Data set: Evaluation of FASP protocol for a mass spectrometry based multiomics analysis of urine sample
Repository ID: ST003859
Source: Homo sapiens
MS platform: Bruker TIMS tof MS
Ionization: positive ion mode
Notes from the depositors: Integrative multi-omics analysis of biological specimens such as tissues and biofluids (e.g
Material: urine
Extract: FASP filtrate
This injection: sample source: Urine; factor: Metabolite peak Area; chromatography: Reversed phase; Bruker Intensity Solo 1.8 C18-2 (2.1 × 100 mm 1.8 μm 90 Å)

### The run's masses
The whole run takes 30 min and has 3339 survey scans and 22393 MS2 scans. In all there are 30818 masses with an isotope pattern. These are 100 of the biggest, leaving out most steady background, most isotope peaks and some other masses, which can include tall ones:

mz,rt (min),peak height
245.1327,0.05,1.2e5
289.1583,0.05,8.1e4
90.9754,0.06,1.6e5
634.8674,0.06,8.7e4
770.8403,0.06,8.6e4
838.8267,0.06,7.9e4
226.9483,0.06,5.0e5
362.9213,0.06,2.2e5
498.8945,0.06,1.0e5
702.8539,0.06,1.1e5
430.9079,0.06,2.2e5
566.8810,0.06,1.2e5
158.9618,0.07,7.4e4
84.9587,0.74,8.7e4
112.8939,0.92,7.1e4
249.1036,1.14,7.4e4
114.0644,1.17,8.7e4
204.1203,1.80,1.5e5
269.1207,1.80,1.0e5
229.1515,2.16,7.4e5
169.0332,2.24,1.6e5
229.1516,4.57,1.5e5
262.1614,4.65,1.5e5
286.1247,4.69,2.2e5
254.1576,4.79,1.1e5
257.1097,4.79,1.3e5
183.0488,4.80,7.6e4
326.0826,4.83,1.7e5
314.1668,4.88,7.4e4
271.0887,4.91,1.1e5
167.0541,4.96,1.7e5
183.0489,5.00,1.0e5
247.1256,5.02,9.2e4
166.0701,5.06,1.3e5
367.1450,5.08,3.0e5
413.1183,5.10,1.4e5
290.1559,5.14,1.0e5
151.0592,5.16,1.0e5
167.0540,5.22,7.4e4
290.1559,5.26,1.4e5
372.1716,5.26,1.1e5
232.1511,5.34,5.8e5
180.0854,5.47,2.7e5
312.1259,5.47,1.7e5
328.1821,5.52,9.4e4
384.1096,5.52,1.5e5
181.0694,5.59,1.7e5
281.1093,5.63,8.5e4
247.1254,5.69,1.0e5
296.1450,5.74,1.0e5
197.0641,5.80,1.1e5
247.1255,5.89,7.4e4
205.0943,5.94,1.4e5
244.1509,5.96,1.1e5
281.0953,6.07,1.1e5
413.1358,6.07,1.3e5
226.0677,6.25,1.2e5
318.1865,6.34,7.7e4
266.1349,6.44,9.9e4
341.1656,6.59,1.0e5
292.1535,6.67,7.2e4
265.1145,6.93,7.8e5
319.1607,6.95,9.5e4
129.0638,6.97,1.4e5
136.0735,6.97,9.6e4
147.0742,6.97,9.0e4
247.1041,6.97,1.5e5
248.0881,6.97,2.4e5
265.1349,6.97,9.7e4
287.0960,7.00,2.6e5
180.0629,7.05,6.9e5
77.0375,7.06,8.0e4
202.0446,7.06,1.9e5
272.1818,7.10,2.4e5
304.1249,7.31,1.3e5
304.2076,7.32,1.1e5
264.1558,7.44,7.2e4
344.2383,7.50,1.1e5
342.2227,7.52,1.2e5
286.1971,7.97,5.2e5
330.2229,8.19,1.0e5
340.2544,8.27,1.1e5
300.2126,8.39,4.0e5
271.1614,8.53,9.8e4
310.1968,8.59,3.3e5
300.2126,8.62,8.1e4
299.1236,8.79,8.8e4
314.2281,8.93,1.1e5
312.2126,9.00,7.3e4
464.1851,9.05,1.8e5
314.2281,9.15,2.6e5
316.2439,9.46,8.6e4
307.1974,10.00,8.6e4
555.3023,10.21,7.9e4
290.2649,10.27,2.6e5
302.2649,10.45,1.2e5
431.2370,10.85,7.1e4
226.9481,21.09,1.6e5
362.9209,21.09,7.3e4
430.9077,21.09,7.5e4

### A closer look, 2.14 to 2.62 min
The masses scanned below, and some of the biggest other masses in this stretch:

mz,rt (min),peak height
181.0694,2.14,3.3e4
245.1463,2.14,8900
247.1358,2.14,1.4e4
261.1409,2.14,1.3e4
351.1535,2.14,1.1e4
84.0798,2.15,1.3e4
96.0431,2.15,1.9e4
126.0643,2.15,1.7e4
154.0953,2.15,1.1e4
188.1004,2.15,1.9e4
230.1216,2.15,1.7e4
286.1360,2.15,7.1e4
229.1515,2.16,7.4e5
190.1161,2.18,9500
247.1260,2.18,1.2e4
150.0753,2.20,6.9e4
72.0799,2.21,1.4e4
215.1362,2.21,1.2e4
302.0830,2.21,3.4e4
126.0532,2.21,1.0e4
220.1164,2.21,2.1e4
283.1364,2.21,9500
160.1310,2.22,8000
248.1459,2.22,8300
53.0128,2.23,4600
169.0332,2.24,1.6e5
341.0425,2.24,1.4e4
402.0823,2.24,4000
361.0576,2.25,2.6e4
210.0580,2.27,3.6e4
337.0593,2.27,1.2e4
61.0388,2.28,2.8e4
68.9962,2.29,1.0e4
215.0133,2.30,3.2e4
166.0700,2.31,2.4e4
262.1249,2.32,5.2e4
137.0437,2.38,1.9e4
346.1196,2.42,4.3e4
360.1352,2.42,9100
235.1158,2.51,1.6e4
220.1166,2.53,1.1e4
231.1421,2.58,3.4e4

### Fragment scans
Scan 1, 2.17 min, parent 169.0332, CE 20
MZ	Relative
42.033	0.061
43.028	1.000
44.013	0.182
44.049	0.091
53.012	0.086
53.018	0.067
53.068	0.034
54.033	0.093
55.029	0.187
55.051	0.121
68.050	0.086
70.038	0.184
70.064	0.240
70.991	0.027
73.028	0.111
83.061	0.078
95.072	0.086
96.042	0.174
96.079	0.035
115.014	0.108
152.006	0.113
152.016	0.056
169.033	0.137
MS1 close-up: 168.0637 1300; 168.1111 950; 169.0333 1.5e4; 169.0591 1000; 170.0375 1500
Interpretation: Likely Uric acid, O=c1[nH]c(=O)c2[nH]c(O)nc2[nH]1 (C5H4N4O3, [M+H]+). A better scan would help confirm this. Estimated probability 0.81.
Ranked candidates for C5H4N4O3 [M+H]+:
- Uric acid, O=c1[nH]c(=O)c2[nH]c(O)nc2[nH]1, p=0.81
- not listed, p=0.19
Annotated peaks:
- 169.033 precursor
- 115.014 C3H3N2O3+ (C2H2N2 lost)
- 73.028 C3H5O2+ (C2N4O lost)
- 55.029 C2H3N2+
- 54.033 C3H4N+
- 53.012 C2HN2+
- 44.013 CH2NO+
- 42.033 C2H4N+

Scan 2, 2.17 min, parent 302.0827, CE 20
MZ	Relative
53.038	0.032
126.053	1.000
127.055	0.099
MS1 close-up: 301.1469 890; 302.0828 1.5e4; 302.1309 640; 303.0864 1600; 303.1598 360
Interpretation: Tentative composition C12H16NO8+. Estimated probability 0.82.
Annotated peaks:
- 126.053 C6H8NO2+

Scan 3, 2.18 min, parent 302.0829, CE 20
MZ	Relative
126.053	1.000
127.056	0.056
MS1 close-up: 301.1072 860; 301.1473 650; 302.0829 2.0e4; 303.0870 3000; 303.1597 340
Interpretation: Tentative composition C12H16NO8+. Estimated probability 0.82.
Annotated peaks:
- 126.053 C6H8NO2+

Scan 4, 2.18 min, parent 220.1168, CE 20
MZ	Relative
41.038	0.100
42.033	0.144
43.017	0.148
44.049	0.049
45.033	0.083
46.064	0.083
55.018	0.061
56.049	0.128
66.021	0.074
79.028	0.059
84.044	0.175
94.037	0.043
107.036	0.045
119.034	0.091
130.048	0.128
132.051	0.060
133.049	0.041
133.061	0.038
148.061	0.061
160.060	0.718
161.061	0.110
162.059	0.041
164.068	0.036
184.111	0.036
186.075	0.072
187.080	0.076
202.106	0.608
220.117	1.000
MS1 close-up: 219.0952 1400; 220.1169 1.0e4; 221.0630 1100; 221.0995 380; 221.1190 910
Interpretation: Tentatively Zeatin, CC(=CCNc1nc[nH]c2ncnc1-2)CO or a related isomer (C10H13N5O, [M+H]+). Estimated probability 0.51.
Ranked candidates for C10H13N5O [M+H]+:
- Zeatin, CC(=CCNc1nc[nH]c2ncnc1-2)CO, p=0.44
- 1-(6-amino-7H-purin-2-yl)-3-methylbut-2-en-1-ol, CC(C)=CC(O)c1nc(N)c2[nH]cnc2n1, p=0.10
- C=C(C)C(O)CNc1ncnc2nc[nH]c12 (in silico), p=0.04
- CC(C)C1Nc2c3ncnc-3ncn2C1O (in silico), p=0.03
- not listed, p=0.39
Annotated peaks:
- 220.117 precursor
- 202.106 C10H12N5+ (H2O lost)
- 186.075 C9H8N5+
- 160.060 C7H6N5+ (C3H8O lost)
- 148.061 C6H6N5+ (C4H8O lost)
- 133.049 C6H5N4+ (C4H9NO lost)
- 119.034 C5H3N4+
- 84.044 C4H6NO+
- 79.028 C4H3N2+
- 56.049 C3H6N+
- 55.018 C3H3O+
- 46.064 C2H8N+
- 45.033 C2H5O+
- 44.049 C2H6N+
- 43.017 C2H3O+
- 42.033 C2H4N+
- 41.038 C3H5+

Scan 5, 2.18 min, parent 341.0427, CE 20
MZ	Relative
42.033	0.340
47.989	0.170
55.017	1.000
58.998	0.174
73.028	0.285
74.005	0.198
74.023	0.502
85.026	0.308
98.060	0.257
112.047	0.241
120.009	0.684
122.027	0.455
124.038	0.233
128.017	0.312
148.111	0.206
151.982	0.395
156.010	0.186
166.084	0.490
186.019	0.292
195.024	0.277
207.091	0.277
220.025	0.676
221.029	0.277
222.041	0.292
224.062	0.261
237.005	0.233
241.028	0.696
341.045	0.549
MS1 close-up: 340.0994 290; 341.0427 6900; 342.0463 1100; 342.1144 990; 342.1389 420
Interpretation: Tentative composition C10H17N2O7S2+. A better scan would help confirm this. Estimated probability 0.79.
Ranked candidates for C10H16N2O7S2 [M+H]+:
- NC(CSSC(C(=O)CCC(=O)O)C(N)C(=O)O)C(=O)O, p=0.28
- not listed, p=0.72
Annotated peaks:
- 341.045 precursor
- 237.005 C7H9O7S+
- 220.025 C7H10NO5S+
- 166.084 C9H12NO2+
- 156.010 C6H6NO2S+
- 148.111 C10H14N+
- 124.038 C6H6NO2+
- 122.027 C3H8NO2S+
- 98.060 C5H8NO+
- 74.023 C2H4NO2+
- 74.005 C2H4NS+
- 73.028 C3H5O2+
- 55.017 C3H3O+
- 42.033 C2H4N+

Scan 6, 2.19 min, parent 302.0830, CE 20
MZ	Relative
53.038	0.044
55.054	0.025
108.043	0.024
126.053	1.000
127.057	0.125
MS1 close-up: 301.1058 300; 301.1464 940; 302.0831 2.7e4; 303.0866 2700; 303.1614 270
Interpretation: Tentative composition C12H16NO8+. Estimated probability 0.82.
Annotated peaks:
- 126.053 C6H8NO2+
- 53.038 C4H5+

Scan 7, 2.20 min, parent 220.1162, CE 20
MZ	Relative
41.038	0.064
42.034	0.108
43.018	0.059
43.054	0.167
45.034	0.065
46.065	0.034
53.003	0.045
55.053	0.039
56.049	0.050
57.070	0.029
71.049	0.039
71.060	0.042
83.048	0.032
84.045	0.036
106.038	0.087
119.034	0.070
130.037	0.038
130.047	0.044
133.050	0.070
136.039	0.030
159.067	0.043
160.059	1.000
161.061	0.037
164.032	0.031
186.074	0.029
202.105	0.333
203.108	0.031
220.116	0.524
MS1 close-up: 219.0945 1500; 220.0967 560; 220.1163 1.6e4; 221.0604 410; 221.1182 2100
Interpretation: Tentatively Zeatin, CC(=CCNc1nc[nH]c2ncnc1-2)CO or a related isomer (C10H13N5O, [M+H]+). Estimated probability 0.51.
Ranked candidates for C10H13N5O [M+H]+:
- Zeatin, CC(=CCNc1nc[nH]c2ncnc1-2)CO, p=0.45
- 1-(6-amino-7H-purin-2-yl)-3-methylbut-2-en-1-ol, CC(C)=CC(O)c1nc(N)c2[nH]cnc2n1, p=0.10
- C=C(C)C(O)CNc1ncnc2nc[nH]c12 (in silico), p=0.04
- CC(C)C1Nc2c3ncnc-3ncn2C1O (in silico), p=0.03
- not listed, p=0.38
Annotated peaks:
- 220.116 precursor
- 160.059 C7H6N5+ (C3H8O lost)
- 159.067 C8H7N4+ (C2H7NO lost)
- 133.050 C6H5N4+ (C4H9NO lost)
- 119.034 C5H3N4+
- 106.038 C5H4N3+
- 71.060 C3H7N2+
- 56.049 C3H6N+
- 53.003 C3HO+
- 45.034 C2H5O+
- 43.054 C3H7+
- 43.018 C2H3O+
- 42.034 C2H4N+
- 41.038 C3H5+

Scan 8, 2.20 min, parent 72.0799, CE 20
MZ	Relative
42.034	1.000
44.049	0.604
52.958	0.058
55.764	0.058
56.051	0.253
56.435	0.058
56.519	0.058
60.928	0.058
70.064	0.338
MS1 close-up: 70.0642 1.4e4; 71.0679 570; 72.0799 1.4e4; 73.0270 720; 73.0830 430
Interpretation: C4H10N+; most likely C4H9N as [M+H]+. No structure assigned. Estimated probability 0.85.
Annotated peaks:
- 56.051 C3H6N+ (CH4 lost)
- 44.049 C2H6N+ (C2H4 lost)
- 42.034 C2H4N+ (C2H6 lost)

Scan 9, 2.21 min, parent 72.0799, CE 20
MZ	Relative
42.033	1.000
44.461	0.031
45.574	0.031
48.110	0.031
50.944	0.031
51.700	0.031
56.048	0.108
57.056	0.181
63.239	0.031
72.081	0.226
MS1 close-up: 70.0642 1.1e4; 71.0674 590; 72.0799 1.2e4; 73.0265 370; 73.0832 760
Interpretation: C4H10N+; most likely C4H9N as [M+H]+. No structure assigned. Estimated probability 0.86.
Annotated peaks:
- 72.081 precursor
- 56.048 C3H6N+ (CH4 lost)
- 42.033 C2H4N+ (C2H6 lost)

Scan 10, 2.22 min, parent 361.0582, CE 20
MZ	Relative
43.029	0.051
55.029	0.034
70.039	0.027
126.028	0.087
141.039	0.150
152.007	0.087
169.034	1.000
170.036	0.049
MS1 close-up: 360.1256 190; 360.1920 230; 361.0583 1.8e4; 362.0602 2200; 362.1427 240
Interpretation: Candidate ion formulas, none certain: C15H13N4O5S+, score 0.23. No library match.

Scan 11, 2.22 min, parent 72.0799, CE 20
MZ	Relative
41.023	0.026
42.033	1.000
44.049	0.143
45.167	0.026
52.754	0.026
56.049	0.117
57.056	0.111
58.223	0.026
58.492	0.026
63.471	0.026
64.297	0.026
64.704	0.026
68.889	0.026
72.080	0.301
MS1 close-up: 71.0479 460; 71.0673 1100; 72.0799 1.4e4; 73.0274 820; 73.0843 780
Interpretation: C4H10N+; most likely C4H9N as [M+H]+. No structure assigned. Estimated probability 0.87.
Annotated peaks:
- 72.080 precursor
- 56.049 C3H6N+ (CH4 lost)
- 44.049 C2H6N+ (C2H4 lost)
- 42.033 C2H4N+ (C2H6 lost)

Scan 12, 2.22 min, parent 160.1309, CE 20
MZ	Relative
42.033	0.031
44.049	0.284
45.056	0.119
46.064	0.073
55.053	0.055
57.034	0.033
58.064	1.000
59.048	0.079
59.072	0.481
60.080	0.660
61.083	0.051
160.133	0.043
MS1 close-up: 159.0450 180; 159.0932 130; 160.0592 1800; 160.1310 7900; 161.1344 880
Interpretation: Ion formula C8H18NO2+; adduct and structure open. Estimated probability 1.00.
Annotated peaks:
- 160.133 precursor
- 60.080 C3H10N+
- 59.048 C3H7O+
- 58.064 C3H8N+
- 55.053 C4H7+
- 46.064 C2H8N+
- 44.049 C2H6N+

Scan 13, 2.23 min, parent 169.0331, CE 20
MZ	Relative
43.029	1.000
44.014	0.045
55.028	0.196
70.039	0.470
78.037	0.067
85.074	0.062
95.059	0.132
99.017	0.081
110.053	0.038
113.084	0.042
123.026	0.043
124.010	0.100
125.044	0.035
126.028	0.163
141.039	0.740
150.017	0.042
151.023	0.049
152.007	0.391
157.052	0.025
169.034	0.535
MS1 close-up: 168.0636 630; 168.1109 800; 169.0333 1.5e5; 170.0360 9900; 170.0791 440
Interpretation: Ion formula C5H5N4O3+; adduct and structure open. Estimated probability 1.00.
Annotated peaks:
- 169.034 precursor
- 151.023 C5H3N4O2+ (H2O lost)
- 141.039 C4H5N4O2+ (CO lost)
- 126.028 C4H4N3O2+ (HNCO lost)
- 99.017 C3H3N2O2+ (C2H2N2O lost)
- 55.028 C2H3N2+
- 44.014 CH2NO+

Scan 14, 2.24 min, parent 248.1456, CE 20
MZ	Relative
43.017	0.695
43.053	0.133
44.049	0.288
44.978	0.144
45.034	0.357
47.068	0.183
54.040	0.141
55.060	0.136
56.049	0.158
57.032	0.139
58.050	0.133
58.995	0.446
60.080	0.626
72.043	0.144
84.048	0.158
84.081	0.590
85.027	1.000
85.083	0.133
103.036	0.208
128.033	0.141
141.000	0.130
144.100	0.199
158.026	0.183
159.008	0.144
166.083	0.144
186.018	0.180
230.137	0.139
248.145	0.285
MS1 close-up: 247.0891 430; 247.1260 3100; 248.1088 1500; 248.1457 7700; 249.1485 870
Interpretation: A weak lead: CAR 4:0;O, C11H21NO5, [M+H]+. A better scan would help confirm this. Estimated probability 0.53.
Annotated peaks:
- 230.137 C11H20NO4+ (H2O lost)
- 144.100 C7H14NO2+
- 128.033 C5H6NO3+
- 85.027 C4H5O2+
- 84.081 C5H10N+
- 72.043 C3H6NO+
- 60.080 C3H10N+
- 57.032 C3H5O+
- 56.049 C3H6N+
- 45.034 C2H5O+
- 44.049 C2H6N+
- 43.053 C3H7+
- 43.017 C2H3O+

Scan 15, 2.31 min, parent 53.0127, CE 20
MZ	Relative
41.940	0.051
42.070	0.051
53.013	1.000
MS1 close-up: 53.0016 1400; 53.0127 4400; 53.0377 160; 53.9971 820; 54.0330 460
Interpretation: Tentative composition C2HN2+. May be an in-source fragment.

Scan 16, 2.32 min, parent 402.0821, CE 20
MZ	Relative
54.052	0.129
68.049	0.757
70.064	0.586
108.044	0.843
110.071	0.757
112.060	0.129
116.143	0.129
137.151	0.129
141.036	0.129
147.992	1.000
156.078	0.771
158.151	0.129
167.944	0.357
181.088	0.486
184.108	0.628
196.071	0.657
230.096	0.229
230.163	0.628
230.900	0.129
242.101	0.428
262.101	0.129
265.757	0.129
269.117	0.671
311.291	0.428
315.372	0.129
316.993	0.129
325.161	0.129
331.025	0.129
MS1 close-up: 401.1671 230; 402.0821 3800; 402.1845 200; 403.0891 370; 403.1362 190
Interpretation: Tentative composition C12H20NO14+. Another ion of the same compound would help confirm this. Estimated probability 0.60.
Annotated peaks:
- 331.025 C12H11O11+
- 108.044 C6H6NO+
- 70.064 C4H8N+
- 68.049 C4H6N+

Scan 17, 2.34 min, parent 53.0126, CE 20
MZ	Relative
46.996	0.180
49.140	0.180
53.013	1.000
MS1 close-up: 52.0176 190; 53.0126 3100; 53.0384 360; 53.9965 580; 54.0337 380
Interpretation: Tentative composition C2HN2+. May be an in-source fragment.

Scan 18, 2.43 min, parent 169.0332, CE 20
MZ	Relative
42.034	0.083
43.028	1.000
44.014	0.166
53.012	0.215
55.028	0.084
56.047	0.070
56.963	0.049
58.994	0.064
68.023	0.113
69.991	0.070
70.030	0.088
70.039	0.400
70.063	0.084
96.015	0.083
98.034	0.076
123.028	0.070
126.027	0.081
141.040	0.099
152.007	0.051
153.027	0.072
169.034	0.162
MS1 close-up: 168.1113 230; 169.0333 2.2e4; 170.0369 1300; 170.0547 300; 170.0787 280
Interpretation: Ion formula C5H5N4O3+; adduct and structure open. Estimated probability 1.00.
Annotated peaks:
- 169.034 precursor
- 141.040 C4H5N4O2+ (CO lost)
- 123.028 C4H3N4O+ (CH2O2 lost)
- 98.034 C3H4N3O+ (C2HNO2 lost)
- 70.030 C3H4NO+ (C2HN3O2 lost)
- 69.991 C2NO2+ (C3H5N3O lost)
- 55.028 C2H3N2+
- 53.012 C2HN2+
- 44.014 CH2NO+
- 42.034 C2H4N+

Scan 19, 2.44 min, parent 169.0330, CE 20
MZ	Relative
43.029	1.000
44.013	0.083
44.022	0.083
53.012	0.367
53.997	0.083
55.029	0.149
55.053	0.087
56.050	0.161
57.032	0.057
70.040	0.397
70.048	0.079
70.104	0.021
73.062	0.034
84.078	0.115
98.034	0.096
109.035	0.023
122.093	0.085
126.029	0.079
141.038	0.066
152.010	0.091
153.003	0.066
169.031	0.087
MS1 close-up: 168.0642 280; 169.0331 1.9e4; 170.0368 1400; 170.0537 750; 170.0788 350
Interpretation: Likely Uric acid, O=c1[nH]c(=O)c2[nH]c(O)nc2[nH]1 (C5H4N4O3, [M+H]+). A better scan would help confirm this. Estimated probability 0.73.
Ranked candidates for C5H4N4O3 [M+H]+:
- Uric acid, O=c1[nH]c(=O)c2[nH]c(O)nc2[nH]1, p=0.73
- 2,4-dihydro-1H-pyrazolo[4,3-d]pyrimidine-3,5,7-trione, O=c1[nH]c(=O)c2[nH][nH]c(=O)c2[nH]1, p=0.05
- not listed, p=0.22
Annotated peaks:
- 153.003 C4HN4O3+ (CH4 lost)
- 126.029 C4H4N3O2+ (HNCO lost)
- 98.034 C3H4N3O+ (C2HNO2 lost)
- 57.032 C3H5O+
- 55.029 C2H3N2+
- 53.997 C2NO+
- 53.012 C2HN2+
- 44.013 CH2NO+

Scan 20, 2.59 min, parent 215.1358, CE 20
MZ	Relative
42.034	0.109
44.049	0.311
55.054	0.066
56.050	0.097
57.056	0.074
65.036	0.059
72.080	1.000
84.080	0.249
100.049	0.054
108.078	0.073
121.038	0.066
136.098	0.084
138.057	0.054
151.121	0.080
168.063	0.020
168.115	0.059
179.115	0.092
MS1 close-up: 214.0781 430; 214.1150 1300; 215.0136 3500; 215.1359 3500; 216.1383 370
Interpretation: C10H19N2O3+; most likely C10H18N2O3 as [M+H]+. No structure assigned. Estimated probability 0.90. Likely class: Carboxylic acids and derivatives. A better scan would help confirm this. The spectrum may be mixed.
Annotated peaks:
- 151.121 C9H15N2+ (CH2O2 + H2O lost)
- 136.098 C5H14NO3+ (C5H5N lost)
- 108.078 C7H10N+
- 84.080 C5H10N+
- 72.080 C4H10N+
- 56.050 C3H6N+
- 55.054 C4H7+
- 44.049 C2H6N+
- 42.034 C2H4N+

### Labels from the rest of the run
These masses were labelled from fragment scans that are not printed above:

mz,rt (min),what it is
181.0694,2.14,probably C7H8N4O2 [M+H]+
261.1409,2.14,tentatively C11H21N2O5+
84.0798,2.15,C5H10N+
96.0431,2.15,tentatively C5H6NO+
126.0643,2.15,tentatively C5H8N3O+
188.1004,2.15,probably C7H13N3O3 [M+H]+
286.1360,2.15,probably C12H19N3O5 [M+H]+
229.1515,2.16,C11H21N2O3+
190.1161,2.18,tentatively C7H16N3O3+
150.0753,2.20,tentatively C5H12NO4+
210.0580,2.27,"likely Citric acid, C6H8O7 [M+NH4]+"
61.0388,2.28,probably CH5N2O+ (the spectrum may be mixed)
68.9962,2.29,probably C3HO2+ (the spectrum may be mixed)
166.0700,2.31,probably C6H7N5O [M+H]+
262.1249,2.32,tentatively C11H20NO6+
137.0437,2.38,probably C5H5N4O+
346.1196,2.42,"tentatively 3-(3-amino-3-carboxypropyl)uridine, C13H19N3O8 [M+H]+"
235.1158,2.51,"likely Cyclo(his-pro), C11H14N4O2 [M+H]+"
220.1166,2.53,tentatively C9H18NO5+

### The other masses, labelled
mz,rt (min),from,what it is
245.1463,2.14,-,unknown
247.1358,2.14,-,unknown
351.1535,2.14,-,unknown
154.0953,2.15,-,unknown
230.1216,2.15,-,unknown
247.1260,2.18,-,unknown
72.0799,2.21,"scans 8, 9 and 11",probably C4H9N [M+H]+
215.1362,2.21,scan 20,probably C10H18N2O3 [M+H]+ (the spectrum may be mixed)
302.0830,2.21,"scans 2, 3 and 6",tentatively C12H16NO8+
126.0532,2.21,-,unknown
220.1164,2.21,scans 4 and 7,"tentatively Zeatin or an isomer, C10H13N5O [M+H]+"
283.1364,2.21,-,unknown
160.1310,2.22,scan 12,C8H18NO2+
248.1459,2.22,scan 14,"tentatively CAR 4:0;O, C11H21NO5 [M+H]+"
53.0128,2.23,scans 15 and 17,tentatively C2HN2+
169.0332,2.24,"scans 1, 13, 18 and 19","likely Uric acid, C5H4N4O3 [M+H]+"
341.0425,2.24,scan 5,tentatively C10H17N2O7S2+
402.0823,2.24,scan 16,tentatively C12H20NO14+
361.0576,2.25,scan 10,unknown
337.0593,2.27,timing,probably [2M+H]+ of the molecule that gives 169.0332 (likely Uric acid)
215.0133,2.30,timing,probably [M+Na]+ of the molecule that gives 210.0580 (likely Citric acid)
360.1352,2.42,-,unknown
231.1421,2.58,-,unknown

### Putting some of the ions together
- At 2.24 min, 2 masses probably come from one molecule, likely Uric acid (C5H4N4O3): 169.0332 [M+H]+ and 337.0593 [2M+H]+.
- At 2.27 min, 2 masses probably come from one molecule, likely Citric acid (C6H8O7): 210.0580 [M+NH4]+ and 215.0133 [M+Na]+.